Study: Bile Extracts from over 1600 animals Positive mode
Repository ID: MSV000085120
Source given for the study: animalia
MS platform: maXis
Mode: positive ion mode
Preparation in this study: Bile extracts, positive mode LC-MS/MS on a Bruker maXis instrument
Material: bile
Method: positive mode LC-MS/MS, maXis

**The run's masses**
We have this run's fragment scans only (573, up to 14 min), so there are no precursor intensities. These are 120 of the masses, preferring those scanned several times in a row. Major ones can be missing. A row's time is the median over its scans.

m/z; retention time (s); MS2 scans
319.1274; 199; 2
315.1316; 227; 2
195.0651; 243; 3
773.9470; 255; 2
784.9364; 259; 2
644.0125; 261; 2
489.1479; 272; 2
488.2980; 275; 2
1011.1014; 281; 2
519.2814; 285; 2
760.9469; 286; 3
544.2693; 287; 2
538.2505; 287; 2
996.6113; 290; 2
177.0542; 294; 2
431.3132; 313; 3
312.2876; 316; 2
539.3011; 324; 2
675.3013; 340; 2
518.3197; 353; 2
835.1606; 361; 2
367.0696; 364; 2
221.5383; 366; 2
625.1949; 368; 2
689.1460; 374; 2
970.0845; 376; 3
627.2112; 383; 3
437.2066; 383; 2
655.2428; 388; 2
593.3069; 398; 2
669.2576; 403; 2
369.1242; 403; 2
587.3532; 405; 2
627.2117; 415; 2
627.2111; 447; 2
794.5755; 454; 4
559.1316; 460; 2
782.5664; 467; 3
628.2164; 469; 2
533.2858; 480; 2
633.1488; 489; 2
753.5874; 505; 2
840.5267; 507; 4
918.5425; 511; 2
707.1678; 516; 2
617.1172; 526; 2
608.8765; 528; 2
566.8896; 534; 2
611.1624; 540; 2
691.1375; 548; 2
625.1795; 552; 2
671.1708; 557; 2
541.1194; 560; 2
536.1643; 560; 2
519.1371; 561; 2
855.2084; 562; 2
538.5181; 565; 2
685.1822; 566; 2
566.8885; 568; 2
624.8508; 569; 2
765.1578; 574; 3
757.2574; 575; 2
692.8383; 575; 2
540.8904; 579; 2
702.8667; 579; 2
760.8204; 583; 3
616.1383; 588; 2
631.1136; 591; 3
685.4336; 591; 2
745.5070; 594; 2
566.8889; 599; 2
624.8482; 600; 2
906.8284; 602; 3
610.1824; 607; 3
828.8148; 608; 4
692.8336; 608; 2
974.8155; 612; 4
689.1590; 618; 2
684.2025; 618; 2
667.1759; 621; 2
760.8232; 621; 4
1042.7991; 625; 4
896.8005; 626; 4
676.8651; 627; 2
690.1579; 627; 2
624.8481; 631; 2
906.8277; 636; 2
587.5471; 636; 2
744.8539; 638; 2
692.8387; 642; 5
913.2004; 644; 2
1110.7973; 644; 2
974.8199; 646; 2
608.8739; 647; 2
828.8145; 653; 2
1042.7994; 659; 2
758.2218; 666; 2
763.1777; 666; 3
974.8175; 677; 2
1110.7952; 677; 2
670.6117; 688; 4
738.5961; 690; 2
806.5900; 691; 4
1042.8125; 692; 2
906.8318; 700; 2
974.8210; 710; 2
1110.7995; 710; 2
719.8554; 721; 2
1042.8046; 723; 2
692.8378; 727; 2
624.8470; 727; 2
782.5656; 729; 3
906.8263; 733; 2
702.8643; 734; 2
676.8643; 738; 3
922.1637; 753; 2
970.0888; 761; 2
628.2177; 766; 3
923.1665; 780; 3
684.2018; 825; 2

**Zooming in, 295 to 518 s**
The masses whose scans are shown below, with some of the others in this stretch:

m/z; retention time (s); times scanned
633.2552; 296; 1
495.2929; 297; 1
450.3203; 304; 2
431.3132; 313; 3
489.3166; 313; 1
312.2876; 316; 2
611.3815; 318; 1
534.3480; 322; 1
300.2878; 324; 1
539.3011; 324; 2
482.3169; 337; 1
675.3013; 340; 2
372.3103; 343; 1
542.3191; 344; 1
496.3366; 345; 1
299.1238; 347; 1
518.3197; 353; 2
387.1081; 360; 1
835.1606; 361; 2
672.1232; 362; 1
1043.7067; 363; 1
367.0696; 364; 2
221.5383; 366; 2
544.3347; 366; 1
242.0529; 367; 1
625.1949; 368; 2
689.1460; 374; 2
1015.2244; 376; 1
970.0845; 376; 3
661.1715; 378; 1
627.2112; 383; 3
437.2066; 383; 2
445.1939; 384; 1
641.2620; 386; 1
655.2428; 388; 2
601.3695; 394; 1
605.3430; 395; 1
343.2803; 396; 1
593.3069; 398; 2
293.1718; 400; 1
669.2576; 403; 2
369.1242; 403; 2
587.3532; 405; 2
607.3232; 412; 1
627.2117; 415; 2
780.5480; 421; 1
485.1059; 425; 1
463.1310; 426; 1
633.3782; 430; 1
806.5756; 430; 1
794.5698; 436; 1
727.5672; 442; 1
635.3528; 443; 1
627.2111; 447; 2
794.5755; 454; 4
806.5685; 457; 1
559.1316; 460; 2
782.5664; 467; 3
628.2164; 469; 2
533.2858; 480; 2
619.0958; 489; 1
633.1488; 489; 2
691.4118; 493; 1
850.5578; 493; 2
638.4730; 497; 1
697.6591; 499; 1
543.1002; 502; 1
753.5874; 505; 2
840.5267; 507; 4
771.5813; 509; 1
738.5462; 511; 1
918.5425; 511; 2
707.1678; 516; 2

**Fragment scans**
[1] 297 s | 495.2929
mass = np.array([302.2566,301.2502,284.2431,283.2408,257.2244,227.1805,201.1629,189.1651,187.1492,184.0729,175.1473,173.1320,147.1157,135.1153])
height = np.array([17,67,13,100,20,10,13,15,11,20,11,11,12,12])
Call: Ion C27H43O8+, likely [M+H]+ of C27H42O8; structure open.
Peak formulas, by exact mass:
- 135.1153 C10H15+
- 147.1157 C11H15+
- 173.1320 C13H17+
- 175.1473 C13H19+
- 187.1492 C14H19+
- 189.1651 C14H21+
- 201.1629 C15H21+
- 227.1805 C17H23+
- 257.2244 C19H29+
- 283.2408 C21H31+
- 301.2502 C21H33O+
Candidates for C27H42O8 [M+H]+, with the chance of each:
- CC(=O)C1CCC2C3CCC4CC(OC5OC(C(=O)O)C(O)C(O)C5O)CCC4(C)C3CCC12C (in silico), p=19%
- other, p=81%

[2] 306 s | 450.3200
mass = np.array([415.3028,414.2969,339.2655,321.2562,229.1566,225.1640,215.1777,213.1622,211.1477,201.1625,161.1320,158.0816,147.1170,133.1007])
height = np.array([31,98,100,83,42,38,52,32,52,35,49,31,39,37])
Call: Likely Glycoursodeoxycholic acid, CC(CCC(=O)NCC(=O)O)C1CCC2C3C(O)CC4CC(O)CCC4(C)C3CCC12C (C26H43NO5, [M+H]+).
Peak formulas, by exact mass:
- 133.1007 C10H13+
- 147.1170 C11H15+
- 158.0816 C7H12NO3+ from *C(C)CCC(=O)NCC(=O)O
- 161.1320 C12H17+
- 201.1625 C15H21+
- 211.1477 C16H19+
- 213.1622 C16H21+
- 215.1777 C16H23+
- 225.1640 C17H21+
- 229.1566 C16H21O+
- 321.2562 C24H33+
- 339.2655 C24H35O+
- 414.2969 C26H40NO3+
Candidates for C26H43NO5 [M+H]+, with the chance of each:
- Glycoursodeoxycholic acid, CC(CCC(=O)NCC(=O)O)C1CCC2C3C(O)CC4CC(O)CCC4(C)C3CCC12C, p=81%
- glycodeoxycholic acid, CC(CCC(=O)NCC(=O)O)C1CCC2C3CCC4CC(O)CCC4(C)C3CC(O)C12C, p=3%
- other, p=16%

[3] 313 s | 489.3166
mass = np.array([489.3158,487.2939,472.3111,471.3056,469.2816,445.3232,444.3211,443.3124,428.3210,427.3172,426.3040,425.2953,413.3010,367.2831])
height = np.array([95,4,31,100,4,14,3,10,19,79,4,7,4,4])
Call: Ion C27H46NaO6+, likely [M+Na]+ of C27H46O6; structure open.
Peak formulas, by exact mass:
- 427.3172 C26H44NaO3+
- 443.3124 C26H44NaO4+
- 471.3056 C27H44NaO5+
- 489.3158 C27H46NaO6+ (precursor)
Candidates for C27H46O6 [M+Na]+, with the chance of each:
- CC(CCC(O)C(C)C(=O)O)C1CCC2C3C(O)CC4CC(O)CCC4(C)C3CC(O)C12C, p=7%
- CC(CCCC(C)(O)C(=O)O)C1CCC2C3C(O)CC4CC(O)CCC4(C)C3CC(O)C12C, p=5%
- other, p=88%

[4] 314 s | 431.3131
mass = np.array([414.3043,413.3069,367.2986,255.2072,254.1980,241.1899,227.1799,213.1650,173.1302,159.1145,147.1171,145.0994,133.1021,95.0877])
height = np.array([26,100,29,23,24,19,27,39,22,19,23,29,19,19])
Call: [M+H-2H2O]+ of C27H46O6; probably CC(CCCC(CO)C(=O)O)C1CCC2C3C(O)CC4CC(O)CCC4(C)C3CC(O)C12C or a near isomer.
Peak formulas, by exact mass:
- 133.1021 C10H13+
- 145.0994 C11H13+
- 147.1171 C11H15+
- 213.1650 C16H21+
- 227.1799 C17H23+
- 367.2986 C26H39O+
- 413.3069 C27H41O3+
Candidates for C27H46O6 [M+H-2H2O]+, with the chance of each:
- CC(CCCC(CO)C(=O)O)C1CCC2C3C(O)CC4CC(O)CCC4(C)C3CC(O)C12C, p=30%
- CC(CCC(O)C(C)C(=O)O)C1CCC2C3C(O)CC4CC(O)CCC4(C)C3CC(O)C12C, p=7%
- CC(CC(O)CC(C)C1CCC2C3C(O)CC4CC(O)CCC4(C)C3CC(O)C12C)C(=O)O, p=4%
- other, p=59%

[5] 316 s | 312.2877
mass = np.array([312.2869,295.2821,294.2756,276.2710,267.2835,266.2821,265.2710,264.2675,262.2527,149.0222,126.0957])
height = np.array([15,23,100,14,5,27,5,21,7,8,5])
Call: Composition C19H38NO2+; not identified further. A better scan would help confirm this.

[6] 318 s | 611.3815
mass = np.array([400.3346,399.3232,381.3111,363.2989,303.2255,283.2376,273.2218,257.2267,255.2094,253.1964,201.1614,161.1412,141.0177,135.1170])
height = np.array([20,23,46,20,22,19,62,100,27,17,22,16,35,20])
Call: Ion formula probably C33H55O10+. This ion alone may not settle the call.
Peak formulas, by exact mass:
- 135.1170 C10H15+
- 141.0177 C6H5O4+
- 253.1964 C19H25+
- 255.2094 C19H27+
- 257.2267 C19H29+
- 273.2218 C19H29O+
- 381.3111 C27H41O+
- 399.3232 C27H43O2+

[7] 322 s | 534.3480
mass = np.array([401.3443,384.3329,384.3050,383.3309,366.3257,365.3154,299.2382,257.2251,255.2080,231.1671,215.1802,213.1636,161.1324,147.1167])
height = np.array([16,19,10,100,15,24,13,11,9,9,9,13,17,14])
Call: Ion C27H52NO7S+, likely [M+NH4]+ of C27H48O7S; structure open. Likely class: Steroids and steroid derivatives. A better scan would help confirm this.
Peak formulas, by exact mass:
- 147.1167 C11H15+
- 161.1324 C12H17+
- 213.1636 C16H21+
- 215.1802 C16H23+
- 255.2080 C19H27+
- 257.2251 C19H29+
- 299.2382 C18H35OS+
- 383.3309 C24H47OS+
- 401.3443 C24H49O2S+

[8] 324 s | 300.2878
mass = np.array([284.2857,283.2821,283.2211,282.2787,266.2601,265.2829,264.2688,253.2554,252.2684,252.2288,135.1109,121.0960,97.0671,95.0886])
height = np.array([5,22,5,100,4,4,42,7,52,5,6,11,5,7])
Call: Ion C18H38NO2+, likely [M+H]+ of C18H37NO2; structure open. A better scan would help confirm this.
Peak formulas, by exact mass:
- 252.2684 C17H34N+
- 264.2688 C18H34N+
- 282.2787 C18H36NO+

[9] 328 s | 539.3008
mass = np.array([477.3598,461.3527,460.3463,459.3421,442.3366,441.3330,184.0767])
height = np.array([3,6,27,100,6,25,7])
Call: Elutes with scan 7, and together they fit one molecule, C27H48O7S, as [M+NH4]+ there and [M+Na]+ here. That would make the ion C27H48NaO7S+.
Peak formulas, by exact mass:
- 441.3330 C27H46NaO3+
- 459.3421 C27H48NaO4+

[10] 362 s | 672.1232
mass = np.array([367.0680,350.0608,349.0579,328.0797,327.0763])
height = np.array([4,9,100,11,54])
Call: Formula candidates: C30H26NO17+, score 0.12; C24H34NO17S2+, score 0.10.

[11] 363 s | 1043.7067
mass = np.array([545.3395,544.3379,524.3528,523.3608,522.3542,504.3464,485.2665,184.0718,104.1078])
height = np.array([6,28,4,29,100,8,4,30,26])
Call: Composition C52H105N2O14P2+; not identified further. Some main peaks are unassigned, so the spectrum may be mixed.

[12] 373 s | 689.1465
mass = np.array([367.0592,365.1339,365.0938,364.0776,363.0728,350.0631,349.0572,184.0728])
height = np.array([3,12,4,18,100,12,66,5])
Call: Formula candidates: C33H30NaO15+, score 0.15.

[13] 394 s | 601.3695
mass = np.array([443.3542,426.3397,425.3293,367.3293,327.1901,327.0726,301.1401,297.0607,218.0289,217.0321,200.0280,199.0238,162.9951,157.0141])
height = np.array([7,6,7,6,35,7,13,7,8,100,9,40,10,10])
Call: Ion formula probably C33H54NaO8+. A better scan would help confirm this.
Peak formulas, by exact mass:
- 157.0141 C6H5O5+
- 199.0238 C8H7O6+
- 297.0607 C13H13O8+
- 327.1901 C19H28NaO3+
- 425.3293 C25H45O5+
- 443.3542 C29H47O3+

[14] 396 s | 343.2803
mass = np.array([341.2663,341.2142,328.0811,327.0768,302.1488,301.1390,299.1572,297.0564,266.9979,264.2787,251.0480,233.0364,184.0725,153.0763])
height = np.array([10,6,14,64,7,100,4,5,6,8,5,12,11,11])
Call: Ion formula probably C20H39O4+. A better scan would help confirm this. Some main peaks are unassigned, so the spectrum may be mixed.

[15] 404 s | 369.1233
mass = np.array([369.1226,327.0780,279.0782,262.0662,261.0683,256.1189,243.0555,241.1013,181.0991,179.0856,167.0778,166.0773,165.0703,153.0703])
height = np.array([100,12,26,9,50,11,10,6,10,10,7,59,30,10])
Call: Ion C21H22O4P+, likely [M+H]+ of C21H21O4P; structure open.
Peak formulas, by exact mass:
- 153.0703 C12H9+
- 165.0703 C13H9+
- 179.0856 C14H11+
- 241.1013 C19H13+
- 327.0780 C18H16O4P+
- 369.1226 C21H22O4P+ (precursor)
Candidates for C21H21O4P [M+H]+, with the chance of each:
- Tri-o-tolyl phosphate, Cc1ccccc1OP(=O)(Oc1ccccc1C)Oc1ccccc1C, p=21%
- Tris(4-methylphenyl) phosphate, Cc1ccc(OP(=O)(Oc2ccc(C)cc2)Oc2ccc(C)cc2)cc1, p=15%
- Tri-m-Tolyl Phosphate, Cc1cccc(OP(=O)(Oc2cccc(C)c2)Oc2cccc(C)c2)c1, p=11%
- Cc1ccc(OP(=O)(Oc2cccc(C)c2)Oc2cccc(C)c2)cc1, p=3%
- other, p=50%

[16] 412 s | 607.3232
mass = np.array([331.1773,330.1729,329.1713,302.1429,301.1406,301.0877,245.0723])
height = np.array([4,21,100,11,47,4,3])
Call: Ion C34H48NaO8+, likely [2M+Na]+ of C17H24O4; structure open. This ion alone may not settle the call.

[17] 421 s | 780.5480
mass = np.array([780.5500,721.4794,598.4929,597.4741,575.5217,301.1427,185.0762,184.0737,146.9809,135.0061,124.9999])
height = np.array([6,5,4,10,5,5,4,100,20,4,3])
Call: Ion C44H79NO8P+, likely [M+H]+ of C44H78NO8P; structure open. Likely class: Glycerophospholipids.
Peak formulas, by exact mass:
- 721.4794 C41H70O8P+
- 780.5500 C44H79NO8P+ (precursor)

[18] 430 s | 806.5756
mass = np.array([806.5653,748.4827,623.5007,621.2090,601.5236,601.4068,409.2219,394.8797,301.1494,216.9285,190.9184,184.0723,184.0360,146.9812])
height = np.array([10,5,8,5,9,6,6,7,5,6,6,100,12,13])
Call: Ion C46H81NO8P+, likely [M+H]+ of C46H80NO8P; structure open. A better scan would help confirm this.
Peak formulas, by exact mass:
- 184.0360 C4H11NO5P+
- 184.0723 C5H15NO4P+
- 601.5236 C39H69O4+
- 748.4827 C42H71NO8P+
- 806.5653 C46H81NO8P+ (precursor)

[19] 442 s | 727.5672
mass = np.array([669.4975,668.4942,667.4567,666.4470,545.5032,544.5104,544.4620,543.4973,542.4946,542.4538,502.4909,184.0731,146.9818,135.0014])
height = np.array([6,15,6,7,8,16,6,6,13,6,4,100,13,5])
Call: Probably SM 36:3;O2, C41H79N2O6P, as [M+H]+. A better scan would help confirm this.
Peak formulas, by exact mass:
- 184.0731 C5H15NO4P+
- 542.4946 C36H64NO2+
- 544.5104 C36H66NO2+
- 668.4942 C38H71NO6P+

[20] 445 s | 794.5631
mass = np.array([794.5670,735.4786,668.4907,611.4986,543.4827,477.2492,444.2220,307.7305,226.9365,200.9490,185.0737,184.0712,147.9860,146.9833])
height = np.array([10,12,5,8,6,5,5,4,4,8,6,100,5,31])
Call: Ion formula probably C45H81NO8P+.
Peak formulas, by exact mass:
- 146.9833 C4H4O4P+
- 184.0712 C5H15NO4P+
- 794.5670 C45H81NO8P+ (precursor)

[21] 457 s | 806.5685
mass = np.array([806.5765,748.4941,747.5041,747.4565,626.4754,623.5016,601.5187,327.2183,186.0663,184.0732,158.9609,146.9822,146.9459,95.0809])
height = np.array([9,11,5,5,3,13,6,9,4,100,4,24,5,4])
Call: Ion C46H81NO8P+, likely [M+H]+ of C46H80NO8P; structure open.
Peak formulas, by exact mass:
- 184.0732 C5H15NO4P+
- 601.5187 C39H69O4+
- 748.4941 C42H71NO8P+
- 806.5765 C46H81NO8P+ (precursor)

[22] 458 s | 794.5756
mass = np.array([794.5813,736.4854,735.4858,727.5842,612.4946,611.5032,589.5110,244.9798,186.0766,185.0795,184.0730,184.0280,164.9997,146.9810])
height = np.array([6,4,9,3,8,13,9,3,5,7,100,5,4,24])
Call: Ion C45H81NO8P+, likely [M+H]+ of C45H80NO8P; structure open. Likely class: Glycerophospholipids. A better scan would help confirm this.
Peak formulas, by exact mass:
- 184.0730 C5H15NO4P+
- 185.0795 C9H13O4+

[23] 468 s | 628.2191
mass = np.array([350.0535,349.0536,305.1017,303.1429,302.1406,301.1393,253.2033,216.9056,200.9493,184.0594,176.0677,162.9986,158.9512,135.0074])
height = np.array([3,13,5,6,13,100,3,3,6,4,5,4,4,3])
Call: Formula candidates: C26H39NNaO15+, score 0.25.

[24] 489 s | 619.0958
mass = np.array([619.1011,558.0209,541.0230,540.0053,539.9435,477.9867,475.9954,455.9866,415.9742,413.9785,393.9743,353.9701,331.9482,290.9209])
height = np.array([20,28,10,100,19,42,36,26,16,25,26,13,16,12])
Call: Likely inorganic or metal-containing ion.

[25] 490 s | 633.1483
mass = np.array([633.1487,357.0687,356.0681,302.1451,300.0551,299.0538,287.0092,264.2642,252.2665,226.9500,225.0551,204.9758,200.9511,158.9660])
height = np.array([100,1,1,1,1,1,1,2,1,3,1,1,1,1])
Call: Likely siloxane background ion. A better scan would help confirm this.

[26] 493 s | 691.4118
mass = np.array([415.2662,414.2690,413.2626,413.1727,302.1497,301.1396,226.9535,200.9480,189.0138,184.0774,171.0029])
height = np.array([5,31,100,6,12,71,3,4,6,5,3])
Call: Ion C40H60NaO8+, likely [M+Na]+ of C40H60O8; structure open.
Peak formulas, by exact mass:
- 189.0138 C8H6NaO4+
- 301.1396 C16H22NaO4+
- 413.2626 C24H38NaO4+

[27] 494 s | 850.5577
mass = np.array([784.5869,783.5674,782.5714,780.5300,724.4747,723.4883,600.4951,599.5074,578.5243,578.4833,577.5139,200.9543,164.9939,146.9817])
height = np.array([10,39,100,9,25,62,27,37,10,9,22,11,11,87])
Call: Ion formula probably C45H82NNaO10P+. This ion alone may not settle the call.

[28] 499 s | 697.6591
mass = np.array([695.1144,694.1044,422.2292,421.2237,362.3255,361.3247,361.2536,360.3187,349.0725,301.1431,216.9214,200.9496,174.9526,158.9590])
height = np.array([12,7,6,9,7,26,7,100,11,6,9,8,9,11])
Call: Composition C44H86N2NaO2+; not identified further. This ion alone may not settle the call. Some main peaks are unassigned, so the spectrum may be mixed.

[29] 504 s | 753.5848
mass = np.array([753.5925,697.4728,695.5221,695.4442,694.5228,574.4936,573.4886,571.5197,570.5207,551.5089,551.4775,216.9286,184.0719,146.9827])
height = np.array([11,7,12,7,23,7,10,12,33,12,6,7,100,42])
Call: Ion formula probably C41H83N2NaO6P+.

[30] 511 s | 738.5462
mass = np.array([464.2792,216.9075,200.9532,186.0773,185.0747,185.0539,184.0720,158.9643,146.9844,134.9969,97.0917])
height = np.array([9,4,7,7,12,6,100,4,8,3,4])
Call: A weak lead: PC O-34:5, C42H76NO7P, [M+H]+. A better scan would help confirm this.
Peak formulas, by exact mass:
- 146.9844 C4H4O4P+
- 184.0720 C5H15NO4P+
- 464.2792 C22H43NO7P+

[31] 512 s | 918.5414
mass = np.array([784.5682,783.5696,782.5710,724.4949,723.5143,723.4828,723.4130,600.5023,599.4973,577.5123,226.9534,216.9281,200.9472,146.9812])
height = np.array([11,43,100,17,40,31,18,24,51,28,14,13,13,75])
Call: Ion formula probably C48H82NNaO12P+. This ion alone may not settle the call.
Peak formulas, by exact mass:
- 146.9812 C2H5NaO4P+

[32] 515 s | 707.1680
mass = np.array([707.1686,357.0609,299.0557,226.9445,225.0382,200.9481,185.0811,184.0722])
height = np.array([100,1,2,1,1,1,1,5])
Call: Likely siloxane background ion. A better scan would help confirm this.

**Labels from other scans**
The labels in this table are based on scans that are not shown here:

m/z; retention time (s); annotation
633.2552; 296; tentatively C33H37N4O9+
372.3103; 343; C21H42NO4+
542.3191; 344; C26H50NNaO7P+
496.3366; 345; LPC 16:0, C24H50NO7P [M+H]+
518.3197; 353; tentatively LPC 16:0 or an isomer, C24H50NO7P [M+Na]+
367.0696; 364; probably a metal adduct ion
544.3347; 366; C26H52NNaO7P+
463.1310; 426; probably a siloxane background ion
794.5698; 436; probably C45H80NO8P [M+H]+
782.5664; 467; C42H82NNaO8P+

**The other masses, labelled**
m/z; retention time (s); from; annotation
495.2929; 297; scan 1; probably C27H42O8 [M+H]+
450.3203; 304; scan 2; likely Glycoursodeoxycholic acid, C26H43NO5 [M+H]+
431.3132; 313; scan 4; likely CC(CCCC(CO)C(=O)O)C1CCC2C3C(O)CC4CC(O)CCC4(C)C3CC(O)C12C or an isomer, C27H46O6 [M+H-2H2O]+
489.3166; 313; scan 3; probably C27H46O6 [M+Na]+
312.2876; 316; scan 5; probably C19H38NO2+
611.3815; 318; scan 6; tentatively C33H55O10+
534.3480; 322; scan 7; probably C27H48O7S [M+NH4]+
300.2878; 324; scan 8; probably C18H37NO2 [M+H]+
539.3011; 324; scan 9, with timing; probably [M+Na]+ of the molecule that gives 534.3480 (C27H48O7S)
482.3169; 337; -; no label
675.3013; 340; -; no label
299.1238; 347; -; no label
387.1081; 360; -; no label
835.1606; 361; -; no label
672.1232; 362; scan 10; no label
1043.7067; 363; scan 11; probably C52H105N2O14P2+ (the spectrum may be mixed)
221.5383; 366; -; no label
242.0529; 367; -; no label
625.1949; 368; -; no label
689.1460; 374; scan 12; no label
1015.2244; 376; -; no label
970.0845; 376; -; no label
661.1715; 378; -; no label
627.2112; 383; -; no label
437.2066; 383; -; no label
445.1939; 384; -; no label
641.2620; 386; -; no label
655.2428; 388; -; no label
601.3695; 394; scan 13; tentatively C33H54NaO8+
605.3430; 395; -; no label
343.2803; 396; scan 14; tentatively C20H39O4+ (the spectrum may be mixed)
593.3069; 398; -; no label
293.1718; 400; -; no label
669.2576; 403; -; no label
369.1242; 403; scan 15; probably C21H21O4P [M+H]+
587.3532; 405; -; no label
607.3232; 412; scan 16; probably C17H24O4 [2M+Na]+
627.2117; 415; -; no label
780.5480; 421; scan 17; probably C44H78NO8P [M+H]+
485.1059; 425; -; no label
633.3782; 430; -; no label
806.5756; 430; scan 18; probably C46H80NO8P [M+H]+
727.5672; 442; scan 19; likely SM 36:3;O2, C41H79N2O6P [M+H]+
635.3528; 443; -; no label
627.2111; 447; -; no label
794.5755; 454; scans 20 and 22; probably C45H80NO8P [M+H]+
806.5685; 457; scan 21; probably C46H80NO8P [M+H]+
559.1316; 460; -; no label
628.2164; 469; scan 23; no label
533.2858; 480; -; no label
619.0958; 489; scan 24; probably an inorganic or metal-containing ion
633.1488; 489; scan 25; probably a siloxane background ion
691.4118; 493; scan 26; probably C40H60O8 [M+Na]+
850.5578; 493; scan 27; tentatively C45H82NNaO10P+
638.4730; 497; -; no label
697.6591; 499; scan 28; probably C44H86N2NaO2+ (the spectrum may be mixed)
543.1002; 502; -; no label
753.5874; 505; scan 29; tentatively C41H83N2NaO6P+
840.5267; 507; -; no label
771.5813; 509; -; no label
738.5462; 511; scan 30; tentatively PC O-34:5, C42H76NO7P [M+H]+
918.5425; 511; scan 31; tentatively C48H82NNaO12P+
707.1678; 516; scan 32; probably a siloxane background ion

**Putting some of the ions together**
- At 322 s, 2 masses probably come from one molecule, C27H48O7S: 534.3480 [M+NH4]+ and 539.3011 [M+Na]+.